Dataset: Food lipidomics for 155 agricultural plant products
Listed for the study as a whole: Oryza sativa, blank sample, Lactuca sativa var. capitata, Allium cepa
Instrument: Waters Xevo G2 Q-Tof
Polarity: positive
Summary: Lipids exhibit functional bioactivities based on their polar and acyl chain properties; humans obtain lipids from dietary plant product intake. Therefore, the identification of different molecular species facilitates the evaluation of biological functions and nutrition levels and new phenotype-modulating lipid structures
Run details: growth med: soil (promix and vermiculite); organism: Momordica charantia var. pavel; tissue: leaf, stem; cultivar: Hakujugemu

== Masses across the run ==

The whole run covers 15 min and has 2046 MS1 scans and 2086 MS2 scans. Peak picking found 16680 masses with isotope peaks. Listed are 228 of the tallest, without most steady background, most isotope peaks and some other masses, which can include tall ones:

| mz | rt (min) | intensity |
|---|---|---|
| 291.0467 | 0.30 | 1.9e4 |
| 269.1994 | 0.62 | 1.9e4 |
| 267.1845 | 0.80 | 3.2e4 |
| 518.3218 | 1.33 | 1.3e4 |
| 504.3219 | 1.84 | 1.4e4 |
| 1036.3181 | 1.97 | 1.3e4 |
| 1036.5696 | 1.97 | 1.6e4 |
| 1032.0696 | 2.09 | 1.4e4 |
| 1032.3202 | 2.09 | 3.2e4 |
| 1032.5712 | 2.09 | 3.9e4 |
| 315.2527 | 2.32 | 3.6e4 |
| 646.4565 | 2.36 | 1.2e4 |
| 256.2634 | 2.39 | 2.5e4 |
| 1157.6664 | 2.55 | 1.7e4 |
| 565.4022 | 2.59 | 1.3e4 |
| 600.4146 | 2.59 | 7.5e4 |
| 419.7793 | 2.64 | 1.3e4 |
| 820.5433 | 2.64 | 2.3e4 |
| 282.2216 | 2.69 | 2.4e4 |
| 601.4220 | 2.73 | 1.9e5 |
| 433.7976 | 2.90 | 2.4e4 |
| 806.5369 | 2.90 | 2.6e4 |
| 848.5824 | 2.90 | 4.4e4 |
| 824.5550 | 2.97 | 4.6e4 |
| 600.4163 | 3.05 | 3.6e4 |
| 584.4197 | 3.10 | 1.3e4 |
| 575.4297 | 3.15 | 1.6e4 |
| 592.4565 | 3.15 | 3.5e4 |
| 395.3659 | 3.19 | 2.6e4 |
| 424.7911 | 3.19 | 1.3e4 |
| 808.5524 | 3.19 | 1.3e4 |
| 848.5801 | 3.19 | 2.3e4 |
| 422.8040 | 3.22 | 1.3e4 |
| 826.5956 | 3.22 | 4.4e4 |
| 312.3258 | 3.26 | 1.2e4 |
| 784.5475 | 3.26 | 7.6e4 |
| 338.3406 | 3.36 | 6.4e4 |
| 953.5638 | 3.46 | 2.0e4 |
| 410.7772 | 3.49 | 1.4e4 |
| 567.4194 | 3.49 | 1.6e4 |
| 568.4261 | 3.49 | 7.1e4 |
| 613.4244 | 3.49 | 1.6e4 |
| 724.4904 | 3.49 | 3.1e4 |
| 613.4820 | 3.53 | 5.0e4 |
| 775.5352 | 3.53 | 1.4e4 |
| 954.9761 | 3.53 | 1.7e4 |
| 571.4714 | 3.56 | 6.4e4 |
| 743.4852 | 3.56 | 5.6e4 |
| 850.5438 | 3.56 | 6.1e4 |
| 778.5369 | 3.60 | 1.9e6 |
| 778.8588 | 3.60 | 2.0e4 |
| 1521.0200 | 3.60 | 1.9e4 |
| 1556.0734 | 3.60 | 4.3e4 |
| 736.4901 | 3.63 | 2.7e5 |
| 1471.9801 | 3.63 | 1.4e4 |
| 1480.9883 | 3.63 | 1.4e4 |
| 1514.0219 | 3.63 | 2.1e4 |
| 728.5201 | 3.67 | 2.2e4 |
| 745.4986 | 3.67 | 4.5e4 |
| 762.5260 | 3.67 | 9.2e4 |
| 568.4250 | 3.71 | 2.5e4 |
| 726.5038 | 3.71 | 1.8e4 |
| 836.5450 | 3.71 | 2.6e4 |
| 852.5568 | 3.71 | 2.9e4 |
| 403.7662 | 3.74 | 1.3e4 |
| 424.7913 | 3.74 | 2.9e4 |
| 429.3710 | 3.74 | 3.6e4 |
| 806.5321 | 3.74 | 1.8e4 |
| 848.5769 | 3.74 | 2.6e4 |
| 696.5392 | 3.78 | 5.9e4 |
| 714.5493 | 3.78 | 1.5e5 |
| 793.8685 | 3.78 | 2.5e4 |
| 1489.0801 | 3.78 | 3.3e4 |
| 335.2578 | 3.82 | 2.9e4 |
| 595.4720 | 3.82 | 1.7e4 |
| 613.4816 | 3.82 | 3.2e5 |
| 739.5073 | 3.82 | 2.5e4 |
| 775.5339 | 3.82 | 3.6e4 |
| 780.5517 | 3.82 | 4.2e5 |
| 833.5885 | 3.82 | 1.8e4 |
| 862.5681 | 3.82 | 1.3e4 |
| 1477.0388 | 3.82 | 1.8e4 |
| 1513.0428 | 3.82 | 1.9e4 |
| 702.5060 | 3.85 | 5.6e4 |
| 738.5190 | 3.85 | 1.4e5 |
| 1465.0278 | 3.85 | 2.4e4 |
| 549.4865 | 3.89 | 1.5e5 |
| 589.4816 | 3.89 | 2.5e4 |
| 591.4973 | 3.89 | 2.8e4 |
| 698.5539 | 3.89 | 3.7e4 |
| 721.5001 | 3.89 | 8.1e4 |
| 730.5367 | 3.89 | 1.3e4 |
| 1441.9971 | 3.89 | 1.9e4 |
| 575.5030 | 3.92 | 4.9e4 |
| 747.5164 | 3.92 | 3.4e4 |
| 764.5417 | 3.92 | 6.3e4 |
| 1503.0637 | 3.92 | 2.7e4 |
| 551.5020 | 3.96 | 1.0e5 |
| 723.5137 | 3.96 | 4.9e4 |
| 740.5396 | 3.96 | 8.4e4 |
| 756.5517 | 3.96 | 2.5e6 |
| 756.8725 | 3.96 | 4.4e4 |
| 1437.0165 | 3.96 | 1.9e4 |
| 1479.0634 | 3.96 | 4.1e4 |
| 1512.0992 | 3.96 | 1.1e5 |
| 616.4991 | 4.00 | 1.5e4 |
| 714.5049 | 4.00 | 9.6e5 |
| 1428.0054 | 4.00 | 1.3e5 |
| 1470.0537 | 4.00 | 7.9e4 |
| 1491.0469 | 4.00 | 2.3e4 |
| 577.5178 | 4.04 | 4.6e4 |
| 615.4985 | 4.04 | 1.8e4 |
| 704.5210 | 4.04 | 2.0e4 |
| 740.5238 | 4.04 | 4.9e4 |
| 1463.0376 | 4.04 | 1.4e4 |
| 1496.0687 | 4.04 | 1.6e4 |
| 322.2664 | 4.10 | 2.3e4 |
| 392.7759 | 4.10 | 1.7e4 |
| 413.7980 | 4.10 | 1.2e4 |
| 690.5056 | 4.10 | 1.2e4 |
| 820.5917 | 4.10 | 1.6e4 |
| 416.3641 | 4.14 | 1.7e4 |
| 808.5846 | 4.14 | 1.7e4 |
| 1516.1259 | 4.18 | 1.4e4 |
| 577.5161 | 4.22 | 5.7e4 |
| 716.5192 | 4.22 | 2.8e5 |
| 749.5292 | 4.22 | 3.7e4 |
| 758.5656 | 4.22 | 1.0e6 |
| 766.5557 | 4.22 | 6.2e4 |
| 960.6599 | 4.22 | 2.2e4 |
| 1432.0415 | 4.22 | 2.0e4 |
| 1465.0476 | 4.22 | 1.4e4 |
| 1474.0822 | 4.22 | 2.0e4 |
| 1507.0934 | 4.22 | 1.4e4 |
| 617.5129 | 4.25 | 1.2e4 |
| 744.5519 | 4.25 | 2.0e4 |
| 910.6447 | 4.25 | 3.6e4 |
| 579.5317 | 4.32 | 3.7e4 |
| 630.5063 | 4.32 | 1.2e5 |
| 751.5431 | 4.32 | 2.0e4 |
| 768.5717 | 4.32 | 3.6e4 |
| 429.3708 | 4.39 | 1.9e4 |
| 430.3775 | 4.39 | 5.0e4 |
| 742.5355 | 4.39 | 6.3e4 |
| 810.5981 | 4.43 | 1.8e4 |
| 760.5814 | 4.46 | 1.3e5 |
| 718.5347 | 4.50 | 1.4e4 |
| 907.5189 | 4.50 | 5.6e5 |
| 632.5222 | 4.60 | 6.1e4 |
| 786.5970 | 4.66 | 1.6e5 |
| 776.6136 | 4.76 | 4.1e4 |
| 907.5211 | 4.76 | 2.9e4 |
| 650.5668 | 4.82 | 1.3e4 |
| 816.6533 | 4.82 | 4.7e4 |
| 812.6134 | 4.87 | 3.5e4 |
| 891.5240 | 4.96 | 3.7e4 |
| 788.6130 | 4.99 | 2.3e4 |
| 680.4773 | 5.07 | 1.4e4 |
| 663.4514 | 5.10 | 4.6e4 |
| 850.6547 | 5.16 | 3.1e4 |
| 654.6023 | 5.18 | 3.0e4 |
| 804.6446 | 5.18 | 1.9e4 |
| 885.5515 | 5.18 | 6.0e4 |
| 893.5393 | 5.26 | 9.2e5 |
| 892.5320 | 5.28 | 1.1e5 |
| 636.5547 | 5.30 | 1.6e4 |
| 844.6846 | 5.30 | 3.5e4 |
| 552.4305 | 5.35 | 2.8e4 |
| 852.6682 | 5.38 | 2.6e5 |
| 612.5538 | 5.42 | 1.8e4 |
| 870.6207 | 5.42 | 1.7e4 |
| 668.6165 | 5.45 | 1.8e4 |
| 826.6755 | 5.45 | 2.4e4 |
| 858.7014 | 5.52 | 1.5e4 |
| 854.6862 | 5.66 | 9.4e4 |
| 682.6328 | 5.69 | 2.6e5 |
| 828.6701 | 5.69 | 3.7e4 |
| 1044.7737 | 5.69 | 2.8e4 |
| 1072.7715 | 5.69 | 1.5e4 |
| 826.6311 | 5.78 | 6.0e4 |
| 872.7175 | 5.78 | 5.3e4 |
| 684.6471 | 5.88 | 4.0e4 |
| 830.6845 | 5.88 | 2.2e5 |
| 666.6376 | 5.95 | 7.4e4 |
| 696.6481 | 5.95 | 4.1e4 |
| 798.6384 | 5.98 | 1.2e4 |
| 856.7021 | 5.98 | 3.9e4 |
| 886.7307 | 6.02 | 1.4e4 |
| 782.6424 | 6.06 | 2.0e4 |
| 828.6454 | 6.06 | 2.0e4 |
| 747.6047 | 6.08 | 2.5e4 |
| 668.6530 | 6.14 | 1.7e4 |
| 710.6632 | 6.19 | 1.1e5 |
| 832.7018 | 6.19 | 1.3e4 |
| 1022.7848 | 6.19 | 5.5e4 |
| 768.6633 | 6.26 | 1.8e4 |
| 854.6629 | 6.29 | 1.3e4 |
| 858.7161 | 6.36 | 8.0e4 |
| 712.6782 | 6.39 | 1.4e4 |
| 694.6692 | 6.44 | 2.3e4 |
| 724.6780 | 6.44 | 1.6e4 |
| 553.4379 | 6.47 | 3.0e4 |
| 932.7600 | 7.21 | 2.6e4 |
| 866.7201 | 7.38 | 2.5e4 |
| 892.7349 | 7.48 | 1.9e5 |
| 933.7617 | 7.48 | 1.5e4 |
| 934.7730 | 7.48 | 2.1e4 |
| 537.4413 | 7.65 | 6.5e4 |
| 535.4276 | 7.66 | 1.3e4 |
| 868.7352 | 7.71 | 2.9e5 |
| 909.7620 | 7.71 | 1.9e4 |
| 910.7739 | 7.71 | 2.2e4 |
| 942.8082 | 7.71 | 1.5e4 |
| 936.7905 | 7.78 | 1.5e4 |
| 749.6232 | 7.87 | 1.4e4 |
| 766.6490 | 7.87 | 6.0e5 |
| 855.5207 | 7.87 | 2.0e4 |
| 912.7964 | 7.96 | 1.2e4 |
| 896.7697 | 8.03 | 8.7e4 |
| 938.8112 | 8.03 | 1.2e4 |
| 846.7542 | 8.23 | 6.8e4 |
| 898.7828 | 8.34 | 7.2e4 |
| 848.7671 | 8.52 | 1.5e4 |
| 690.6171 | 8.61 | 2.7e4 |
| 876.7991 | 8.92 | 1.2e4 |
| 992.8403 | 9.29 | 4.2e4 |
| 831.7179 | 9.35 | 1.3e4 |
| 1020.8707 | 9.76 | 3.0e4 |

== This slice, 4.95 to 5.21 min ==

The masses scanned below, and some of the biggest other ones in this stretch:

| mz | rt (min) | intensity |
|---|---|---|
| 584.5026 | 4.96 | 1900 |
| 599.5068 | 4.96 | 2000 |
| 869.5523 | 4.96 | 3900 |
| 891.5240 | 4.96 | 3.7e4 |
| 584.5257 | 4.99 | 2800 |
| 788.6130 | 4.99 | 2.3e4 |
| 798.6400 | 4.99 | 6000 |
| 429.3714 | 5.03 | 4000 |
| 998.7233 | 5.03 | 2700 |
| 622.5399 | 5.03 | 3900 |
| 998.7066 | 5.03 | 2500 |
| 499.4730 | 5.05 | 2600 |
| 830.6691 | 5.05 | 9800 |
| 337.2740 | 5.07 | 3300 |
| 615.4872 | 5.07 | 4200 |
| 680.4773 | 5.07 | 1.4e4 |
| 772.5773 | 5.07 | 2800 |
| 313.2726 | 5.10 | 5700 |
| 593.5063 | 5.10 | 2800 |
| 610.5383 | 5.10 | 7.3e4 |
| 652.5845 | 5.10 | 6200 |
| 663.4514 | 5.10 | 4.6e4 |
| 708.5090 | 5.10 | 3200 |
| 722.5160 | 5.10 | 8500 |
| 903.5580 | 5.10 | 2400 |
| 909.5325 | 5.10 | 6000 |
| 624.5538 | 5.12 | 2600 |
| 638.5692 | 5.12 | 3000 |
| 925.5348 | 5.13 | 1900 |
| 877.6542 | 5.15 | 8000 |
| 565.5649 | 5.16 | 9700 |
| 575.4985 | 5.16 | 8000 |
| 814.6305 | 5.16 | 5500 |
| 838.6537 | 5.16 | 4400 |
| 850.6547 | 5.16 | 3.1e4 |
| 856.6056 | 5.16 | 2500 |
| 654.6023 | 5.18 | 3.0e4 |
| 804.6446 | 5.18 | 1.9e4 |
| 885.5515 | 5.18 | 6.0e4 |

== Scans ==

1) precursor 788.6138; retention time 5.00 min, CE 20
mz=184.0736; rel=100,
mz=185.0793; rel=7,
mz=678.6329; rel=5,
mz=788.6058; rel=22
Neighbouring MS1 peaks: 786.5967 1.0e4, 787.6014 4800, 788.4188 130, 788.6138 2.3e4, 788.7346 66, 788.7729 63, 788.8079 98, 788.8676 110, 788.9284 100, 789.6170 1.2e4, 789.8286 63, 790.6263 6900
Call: PC 36:1, C44H86NO8P, [M+H]+; phosphatidylcholine by its class-specific fragments.
Peaks: 184.0736 C5H15NO4P+

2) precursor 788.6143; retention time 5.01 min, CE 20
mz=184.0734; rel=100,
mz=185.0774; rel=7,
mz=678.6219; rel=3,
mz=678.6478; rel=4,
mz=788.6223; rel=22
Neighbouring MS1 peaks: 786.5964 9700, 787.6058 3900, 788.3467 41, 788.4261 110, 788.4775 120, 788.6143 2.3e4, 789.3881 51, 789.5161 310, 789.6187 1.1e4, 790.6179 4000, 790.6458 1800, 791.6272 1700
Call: Level 3: PC 36:1 | C44H86NO8P | [M+H]+.
Peaks: 788.6223 precursor | 184.0734 C5H15NO4P+

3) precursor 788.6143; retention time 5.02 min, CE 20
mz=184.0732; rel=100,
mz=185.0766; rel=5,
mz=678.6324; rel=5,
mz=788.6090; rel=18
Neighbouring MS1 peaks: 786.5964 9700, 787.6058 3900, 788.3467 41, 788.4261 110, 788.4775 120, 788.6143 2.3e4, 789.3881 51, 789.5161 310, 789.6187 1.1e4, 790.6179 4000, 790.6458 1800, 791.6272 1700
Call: PC 36:1, C44H86NO8P, [M+H]+; phosphatidylcholine by its class-specific fragments.
Peaks: 788.6090 precursor | 184.0732 C5H15NO4P+

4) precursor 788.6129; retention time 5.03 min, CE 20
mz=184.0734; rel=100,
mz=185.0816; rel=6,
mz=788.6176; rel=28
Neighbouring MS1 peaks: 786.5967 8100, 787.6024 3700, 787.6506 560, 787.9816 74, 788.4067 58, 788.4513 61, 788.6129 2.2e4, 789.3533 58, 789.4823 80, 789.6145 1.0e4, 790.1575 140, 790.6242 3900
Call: Fragments are those of a phosphatidylcholine. Mass fits PC 36:1, C44H86NO8P, as [M+H]+. Only the total of carbons and double bonds is known.
Peaks: 788.6176 precursor | 185.0816 C9H13O4+ | 184.0734 C5H15NO4P+

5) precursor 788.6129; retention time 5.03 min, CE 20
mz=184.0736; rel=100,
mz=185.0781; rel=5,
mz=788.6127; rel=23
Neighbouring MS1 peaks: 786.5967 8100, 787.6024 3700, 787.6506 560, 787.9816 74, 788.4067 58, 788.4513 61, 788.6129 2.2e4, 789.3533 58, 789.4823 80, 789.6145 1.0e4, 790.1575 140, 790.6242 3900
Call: Lipid: PC 36:1 (C44H86NO8P, [M+H]+).

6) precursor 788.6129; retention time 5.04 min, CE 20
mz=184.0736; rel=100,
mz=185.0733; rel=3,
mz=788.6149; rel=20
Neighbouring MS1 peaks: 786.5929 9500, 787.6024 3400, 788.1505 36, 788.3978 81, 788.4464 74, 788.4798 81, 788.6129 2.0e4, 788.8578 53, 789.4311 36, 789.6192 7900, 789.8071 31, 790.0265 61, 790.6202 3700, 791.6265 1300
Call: Lipid: PC 36:1 (C44H86NO8P, [M+H]+). Only the total of carbons and double bonds is known.
Peaks: 788.6149 precursor | 184.0736 C5H15NO4P+

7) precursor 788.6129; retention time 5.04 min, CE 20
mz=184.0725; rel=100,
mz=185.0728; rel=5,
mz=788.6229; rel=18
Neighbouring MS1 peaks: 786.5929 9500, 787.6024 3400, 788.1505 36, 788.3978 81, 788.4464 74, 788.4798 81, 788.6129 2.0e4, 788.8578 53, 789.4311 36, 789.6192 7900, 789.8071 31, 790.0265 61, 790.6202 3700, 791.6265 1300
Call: Level 3: PC 36:1 | C44H86NO8P | [M+H]+.
Peaks: 788.6229 precursor | 184.0725 C5H15NO4P+

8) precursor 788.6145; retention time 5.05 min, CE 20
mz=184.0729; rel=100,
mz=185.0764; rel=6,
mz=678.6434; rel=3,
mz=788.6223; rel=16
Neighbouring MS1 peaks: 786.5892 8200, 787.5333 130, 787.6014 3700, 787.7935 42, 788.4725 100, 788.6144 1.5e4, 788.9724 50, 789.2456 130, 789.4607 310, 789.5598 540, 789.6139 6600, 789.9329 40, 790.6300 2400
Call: [M+H]+ of PC 36:1, C44H86NO8P (rule-based lipid annotation).
Peaks: 788.6223 precursor | 184.0729 C5H15NO4P+

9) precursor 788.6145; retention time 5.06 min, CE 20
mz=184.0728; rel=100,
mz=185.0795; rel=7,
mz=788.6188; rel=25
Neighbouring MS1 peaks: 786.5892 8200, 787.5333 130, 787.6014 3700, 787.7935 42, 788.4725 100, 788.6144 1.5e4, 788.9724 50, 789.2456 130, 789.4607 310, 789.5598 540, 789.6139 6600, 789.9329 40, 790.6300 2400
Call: PC 36:1, C44H86NO8P, [M+H]+; phosphatidylcholine by its class-specific fragments.
Peaks: 788.6188 precursor | 185.0795 C9H13O4+ | 184.0728 C5H15NO4P+

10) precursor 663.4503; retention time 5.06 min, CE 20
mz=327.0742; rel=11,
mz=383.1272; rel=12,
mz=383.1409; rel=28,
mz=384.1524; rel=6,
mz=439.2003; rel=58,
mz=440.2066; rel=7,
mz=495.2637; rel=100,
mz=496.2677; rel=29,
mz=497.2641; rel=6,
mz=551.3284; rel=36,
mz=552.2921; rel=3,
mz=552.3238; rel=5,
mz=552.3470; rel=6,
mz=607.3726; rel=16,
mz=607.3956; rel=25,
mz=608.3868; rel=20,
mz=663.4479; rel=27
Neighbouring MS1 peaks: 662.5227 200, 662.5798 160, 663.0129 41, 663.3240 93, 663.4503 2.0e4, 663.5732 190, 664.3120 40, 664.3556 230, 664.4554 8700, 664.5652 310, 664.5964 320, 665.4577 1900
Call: Level 2: Tris(2,4-di-tert-butylphenyl)phosphate | C42H63O4P | [M+H]+ | CC(C)(C)c1ccc(OP(=O)(Oc2ccc(C(C)(C)C)cc2C(C)(C)C)Oc2ccc(C(C)(C)C)cc2C(C)(C)C)c(C(C)(C)C)c1. Belongs to Organic phosphoric acids and derivatives.
Peaks: 663.4479 precursor | 607.3956 C38H56O4P+ (loss of C4H8) | 551.3284 C34H48O4P+ | 495.2637 C30H40O4P+ | 439.2003 C26H32O4P+ | 383.1409 C22H24O4P+

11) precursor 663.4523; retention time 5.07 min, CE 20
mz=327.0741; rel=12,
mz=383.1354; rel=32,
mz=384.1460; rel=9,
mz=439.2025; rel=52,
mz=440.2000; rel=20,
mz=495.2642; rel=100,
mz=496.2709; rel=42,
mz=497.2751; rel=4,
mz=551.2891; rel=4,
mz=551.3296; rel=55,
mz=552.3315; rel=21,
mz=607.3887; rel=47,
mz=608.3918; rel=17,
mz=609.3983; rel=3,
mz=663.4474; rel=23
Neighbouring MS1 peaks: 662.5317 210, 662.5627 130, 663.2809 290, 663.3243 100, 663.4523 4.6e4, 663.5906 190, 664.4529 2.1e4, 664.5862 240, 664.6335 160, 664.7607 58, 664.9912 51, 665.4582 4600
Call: Tris(2,4-di-tert-butylphenyl)phosphate, C42H63O4P, [M+H]+, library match (level 2). SMILES CC(C)(C)c1cc(C(C)(C)C)ccc1OP(=O)(Oc1ccc(C(C)(C)C)cc1C(C)(C)C)Oc1ccc(C(C)(C)C)cc1C(C)(C)C.
Peaks: 663.4474 precursor | 607.3887 C38H56O4P+ (loss of C4H8) | 551.3296 C34H48O4P+ | 495.2642 C30H40O4P+ | 439.2025 C26H32O4P+

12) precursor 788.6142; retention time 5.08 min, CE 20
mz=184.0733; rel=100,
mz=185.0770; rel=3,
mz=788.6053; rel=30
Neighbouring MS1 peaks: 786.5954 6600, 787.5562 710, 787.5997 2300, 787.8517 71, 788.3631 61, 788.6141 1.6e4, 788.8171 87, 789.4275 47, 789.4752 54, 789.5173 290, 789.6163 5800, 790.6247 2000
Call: phosphatidylcholine; PC 36:1; C44H86NO8P; [M+H]+.
Peaks: 184.0733 C5H15NO4P+

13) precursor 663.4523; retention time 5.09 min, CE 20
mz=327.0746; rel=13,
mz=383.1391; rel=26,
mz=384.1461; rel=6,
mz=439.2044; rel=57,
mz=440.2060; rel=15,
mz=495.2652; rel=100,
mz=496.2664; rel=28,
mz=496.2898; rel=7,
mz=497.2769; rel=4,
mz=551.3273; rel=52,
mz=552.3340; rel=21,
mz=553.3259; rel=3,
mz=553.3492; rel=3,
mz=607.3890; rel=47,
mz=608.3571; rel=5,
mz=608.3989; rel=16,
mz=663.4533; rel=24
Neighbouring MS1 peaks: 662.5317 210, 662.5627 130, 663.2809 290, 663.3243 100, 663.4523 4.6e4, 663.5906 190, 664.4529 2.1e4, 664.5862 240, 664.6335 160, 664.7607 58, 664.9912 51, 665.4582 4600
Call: C42H63O4P, seen as [M+H]+. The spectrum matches Tris(2,4-di-tert-butylphenyl)phosphate, c1(C(C)(C)C)ccc(OP(=O)(Oc2ccc(C(C)(C)C)cc2C(C)(C)C)Oc2ccc(C(C)(C)C)cc2C(C)(C)C)c(C(C)(C)C)c1 (MSI level 2).
Peaks: 663.4533 precursor | 607.3890 C38H56O4P+ (loss of C4H8) | 551.3273 C34H48O4P+ | 497.2769 C30H42O4P+ | 495.2652 C30H40O4P+ | 439.2044 C26H32O4P+ | 383.1391 C22H24O4P+ | 327.0746 C18H16O4P+

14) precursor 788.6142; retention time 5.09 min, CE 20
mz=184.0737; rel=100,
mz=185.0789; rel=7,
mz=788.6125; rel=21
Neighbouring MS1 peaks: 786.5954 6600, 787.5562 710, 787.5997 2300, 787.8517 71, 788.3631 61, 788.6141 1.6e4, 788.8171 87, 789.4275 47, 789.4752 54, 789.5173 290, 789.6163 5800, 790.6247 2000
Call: Likely formula C44H86NO8P ([M+H]+, ion C44H87NO8P+). (p = 0.99)

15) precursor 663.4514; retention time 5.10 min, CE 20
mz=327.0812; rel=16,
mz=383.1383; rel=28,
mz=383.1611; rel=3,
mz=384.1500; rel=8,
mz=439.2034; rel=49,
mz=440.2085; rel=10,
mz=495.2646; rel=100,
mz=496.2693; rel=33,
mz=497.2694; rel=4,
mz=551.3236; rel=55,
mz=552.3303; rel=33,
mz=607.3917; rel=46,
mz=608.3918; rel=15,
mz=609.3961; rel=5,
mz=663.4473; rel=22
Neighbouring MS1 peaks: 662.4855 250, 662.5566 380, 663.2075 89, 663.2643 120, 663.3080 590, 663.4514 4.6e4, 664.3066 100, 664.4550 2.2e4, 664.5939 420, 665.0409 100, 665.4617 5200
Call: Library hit: Tris(2,4-di-tert-butylphenyl)phosphate; C42H63O4P; [M+H]+; CC(C)(C)c1ccc(OP(=O)(Oc2ccc(C(C)(C)C)cc2C(C)(C)C)Oc2ccc(C(C)(C)C)cc2C(C)(C)C)c(C(C)(C)C)c1. Compound class: Organic acids and derivatives / Organic phosphoric acids and derivatives.
Peaks: 663.4473 precursor | 607.3917 C38H56O4P+ (loss of C4H8) | 495.2646 C30H40O4P+ | 439.2034 C26H32O4P+ | 383.1383 C22H24O4P+

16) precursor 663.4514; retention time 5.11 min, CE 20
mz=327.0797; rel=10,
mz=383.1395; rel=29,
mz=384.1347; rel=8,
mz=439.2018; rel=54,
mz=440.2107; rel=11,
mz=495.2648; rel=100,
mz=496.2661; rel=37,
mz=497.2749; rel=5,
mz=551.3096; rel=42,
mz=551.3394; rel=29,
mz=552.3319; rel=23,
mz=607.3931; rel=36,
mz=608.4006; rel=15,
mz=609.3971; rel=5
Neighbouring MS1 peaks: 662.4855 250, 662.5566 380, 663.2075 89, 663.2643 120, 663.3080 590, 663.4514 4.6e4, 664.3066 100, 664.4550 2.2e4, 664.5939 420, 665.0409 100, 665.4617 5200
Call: Putatively Tris(2,4-di-tert-butylphenyl)phosphate (C42H63O4P, [M+H]+): CC(C)(C)c1ccc(OP(=O)(Oc2ccc(C(C)(C)C)cc2C(C)(C)C)Oc2ccc(C(C)(C)C)cc2C(C)(C)C)c(C(C)(C)C)c1. Class: Organic acids and derivatives / Organic phosphoric acids and derivatives.
Peaks: 607.3931 C38H56O4P+ (loss of C4H8) | 495.2648 C30H40O4P+ | 439.2018 C26H32O4P+ | 383.1395 C22H24O4P+

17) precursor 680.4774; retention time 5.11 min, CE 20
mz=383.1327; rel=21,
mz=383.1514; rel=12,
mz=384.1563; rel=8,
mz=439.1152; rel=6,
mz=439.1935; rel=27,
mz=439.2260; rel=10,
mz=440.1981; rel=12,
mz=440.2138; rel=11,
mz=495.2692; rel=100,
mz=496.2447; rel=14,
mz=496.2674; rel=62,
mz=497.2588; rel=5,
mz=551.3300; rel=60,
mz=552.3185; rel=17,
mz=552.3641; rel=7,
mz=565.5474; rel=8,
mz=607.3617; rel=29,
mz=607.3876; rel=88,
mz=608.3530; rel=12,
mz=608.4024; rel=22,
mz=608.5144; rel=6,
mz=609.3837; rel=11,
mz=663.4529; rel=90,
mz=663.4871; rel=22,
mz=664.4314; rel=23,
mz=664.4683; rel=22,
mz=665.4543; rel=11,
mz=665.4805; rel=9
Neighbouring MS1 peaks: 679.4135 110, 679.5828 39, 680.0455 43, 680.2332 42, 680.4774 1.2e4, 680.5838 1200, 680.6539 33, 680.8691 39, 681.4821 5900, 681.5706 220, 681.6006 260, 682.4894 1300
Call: Ion formula C42H67NO4P+; adduct and structure open. Another ion of the same compound would help confirm this. (p = 0.95).
Peaks: 663.4529 C42H64O4P+ (loss of NH3) | 607.3876 C38H56O4P+ (loss of C4H11N) | 552.3641 C34H51NO3P+ | 552.3185 C33H47NO4P+ | 551.3300 C34H48O4P+ | 495.2692 C30H40O4P+

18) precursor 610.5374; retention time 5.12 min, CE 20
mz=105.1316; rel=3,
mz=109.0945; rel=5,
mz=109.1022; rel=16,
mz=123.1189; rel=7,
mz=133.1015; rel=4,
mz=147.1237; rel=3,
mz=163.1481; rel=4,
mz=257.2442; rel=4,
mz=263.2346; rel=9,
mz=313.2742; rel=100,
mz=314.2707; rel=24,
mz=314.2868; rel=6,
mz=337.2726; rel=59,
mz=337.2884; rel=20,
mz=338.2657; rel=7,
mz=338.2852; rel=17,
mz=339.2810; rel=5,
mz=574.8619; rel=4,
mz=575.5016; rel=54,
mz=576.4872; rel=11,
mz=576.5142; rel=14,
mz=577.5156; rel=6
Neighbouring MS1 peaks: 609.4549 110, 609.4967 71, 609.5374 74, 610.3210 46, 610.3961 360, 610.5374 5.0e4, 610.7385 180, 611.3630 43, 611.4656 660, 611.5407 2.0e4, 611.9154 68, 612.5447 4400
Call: Ion formula C37H72NO5+; adduct and structure open. (p = 0.99). Likely class: Glycerolipids.
Peaks: 575.5016 C37H67O4+ (loss of H2O + NH3) | 338.2657 C20H36NO3+ | 337.2726 C21H37O3+ | 314.2868 C22H36N+ | 314.2707 C18H36NO3+ | 313.2742 C19H37O3+ | 263.2346 C18H31O+ | 163.1481 C12H19+ | 133.1015 C10H13+ | 109.1022 C8H13+

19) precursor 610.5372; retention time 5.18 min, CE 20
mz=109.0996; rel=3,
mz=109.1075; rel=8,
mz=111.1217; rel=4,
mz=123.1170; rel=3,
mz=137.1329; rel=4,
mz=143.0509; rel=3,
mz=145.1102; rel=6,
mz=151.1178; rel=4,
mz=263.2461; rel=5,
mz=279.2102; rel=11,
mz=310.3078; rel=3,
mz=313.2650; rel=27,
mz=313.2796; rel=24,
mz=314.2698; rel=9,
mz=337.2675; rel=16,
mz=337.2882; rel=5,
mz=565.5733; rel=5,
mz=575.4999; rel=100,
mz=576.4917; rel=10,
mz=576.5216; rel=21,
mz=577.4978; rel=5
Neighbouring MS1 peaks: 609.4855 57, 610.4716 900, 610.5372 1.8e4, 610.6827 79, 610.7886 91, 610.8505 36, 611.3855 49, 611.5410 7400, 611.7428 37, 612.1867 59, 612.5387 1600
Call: Ion formula probably C37H72NO5+. (p = 0.83).
Peaks: 575.4999 C37H67O4+ (loss of H2O + NH3) | 279.2102 C21H27+

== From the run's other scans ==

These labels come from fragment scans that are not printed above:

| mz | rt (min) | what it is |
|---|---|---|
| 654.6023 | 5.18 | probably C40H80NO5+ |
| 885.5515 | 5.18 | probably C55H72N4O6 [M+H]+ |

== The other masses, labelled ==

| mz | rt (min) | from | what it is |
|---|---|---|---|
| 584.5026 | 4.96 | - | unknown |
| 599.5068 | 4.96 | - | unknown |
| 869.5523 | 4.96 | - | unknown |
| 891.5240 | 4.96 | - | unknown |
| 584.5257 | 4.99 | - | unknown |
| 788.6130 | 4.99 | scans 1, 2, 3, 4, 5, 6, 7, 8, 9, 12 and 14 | PC 36:1, C44H86NO8P [M+H]+ |
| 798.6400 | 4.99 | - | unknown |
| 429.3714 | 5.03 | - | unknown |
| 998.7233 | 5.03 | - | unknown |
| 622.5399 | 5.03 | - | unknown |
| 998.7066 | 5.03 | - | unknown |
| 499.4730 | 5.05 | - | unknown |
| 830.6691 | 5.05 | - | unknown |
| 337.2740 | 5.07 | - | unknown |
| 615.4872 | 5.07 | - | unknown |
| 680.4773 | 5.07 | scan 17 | probably C42H67NO4P+ |
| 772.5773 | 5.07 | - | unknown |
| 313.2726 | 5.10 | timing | probably an in-source fragment of the molecule that gives 610.5383 (C37H72NO5+) |
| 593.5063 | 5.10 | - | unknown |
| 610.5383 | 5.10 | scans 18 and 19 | C37H72NO5+ |
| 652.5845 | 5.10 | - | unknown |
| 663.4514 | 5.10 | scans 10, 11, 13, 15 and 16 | putatively Tris(2,4-di-tert-butylphenyl)phosphate, C42H63O4P [M+H]+, usually a lab contaminant |
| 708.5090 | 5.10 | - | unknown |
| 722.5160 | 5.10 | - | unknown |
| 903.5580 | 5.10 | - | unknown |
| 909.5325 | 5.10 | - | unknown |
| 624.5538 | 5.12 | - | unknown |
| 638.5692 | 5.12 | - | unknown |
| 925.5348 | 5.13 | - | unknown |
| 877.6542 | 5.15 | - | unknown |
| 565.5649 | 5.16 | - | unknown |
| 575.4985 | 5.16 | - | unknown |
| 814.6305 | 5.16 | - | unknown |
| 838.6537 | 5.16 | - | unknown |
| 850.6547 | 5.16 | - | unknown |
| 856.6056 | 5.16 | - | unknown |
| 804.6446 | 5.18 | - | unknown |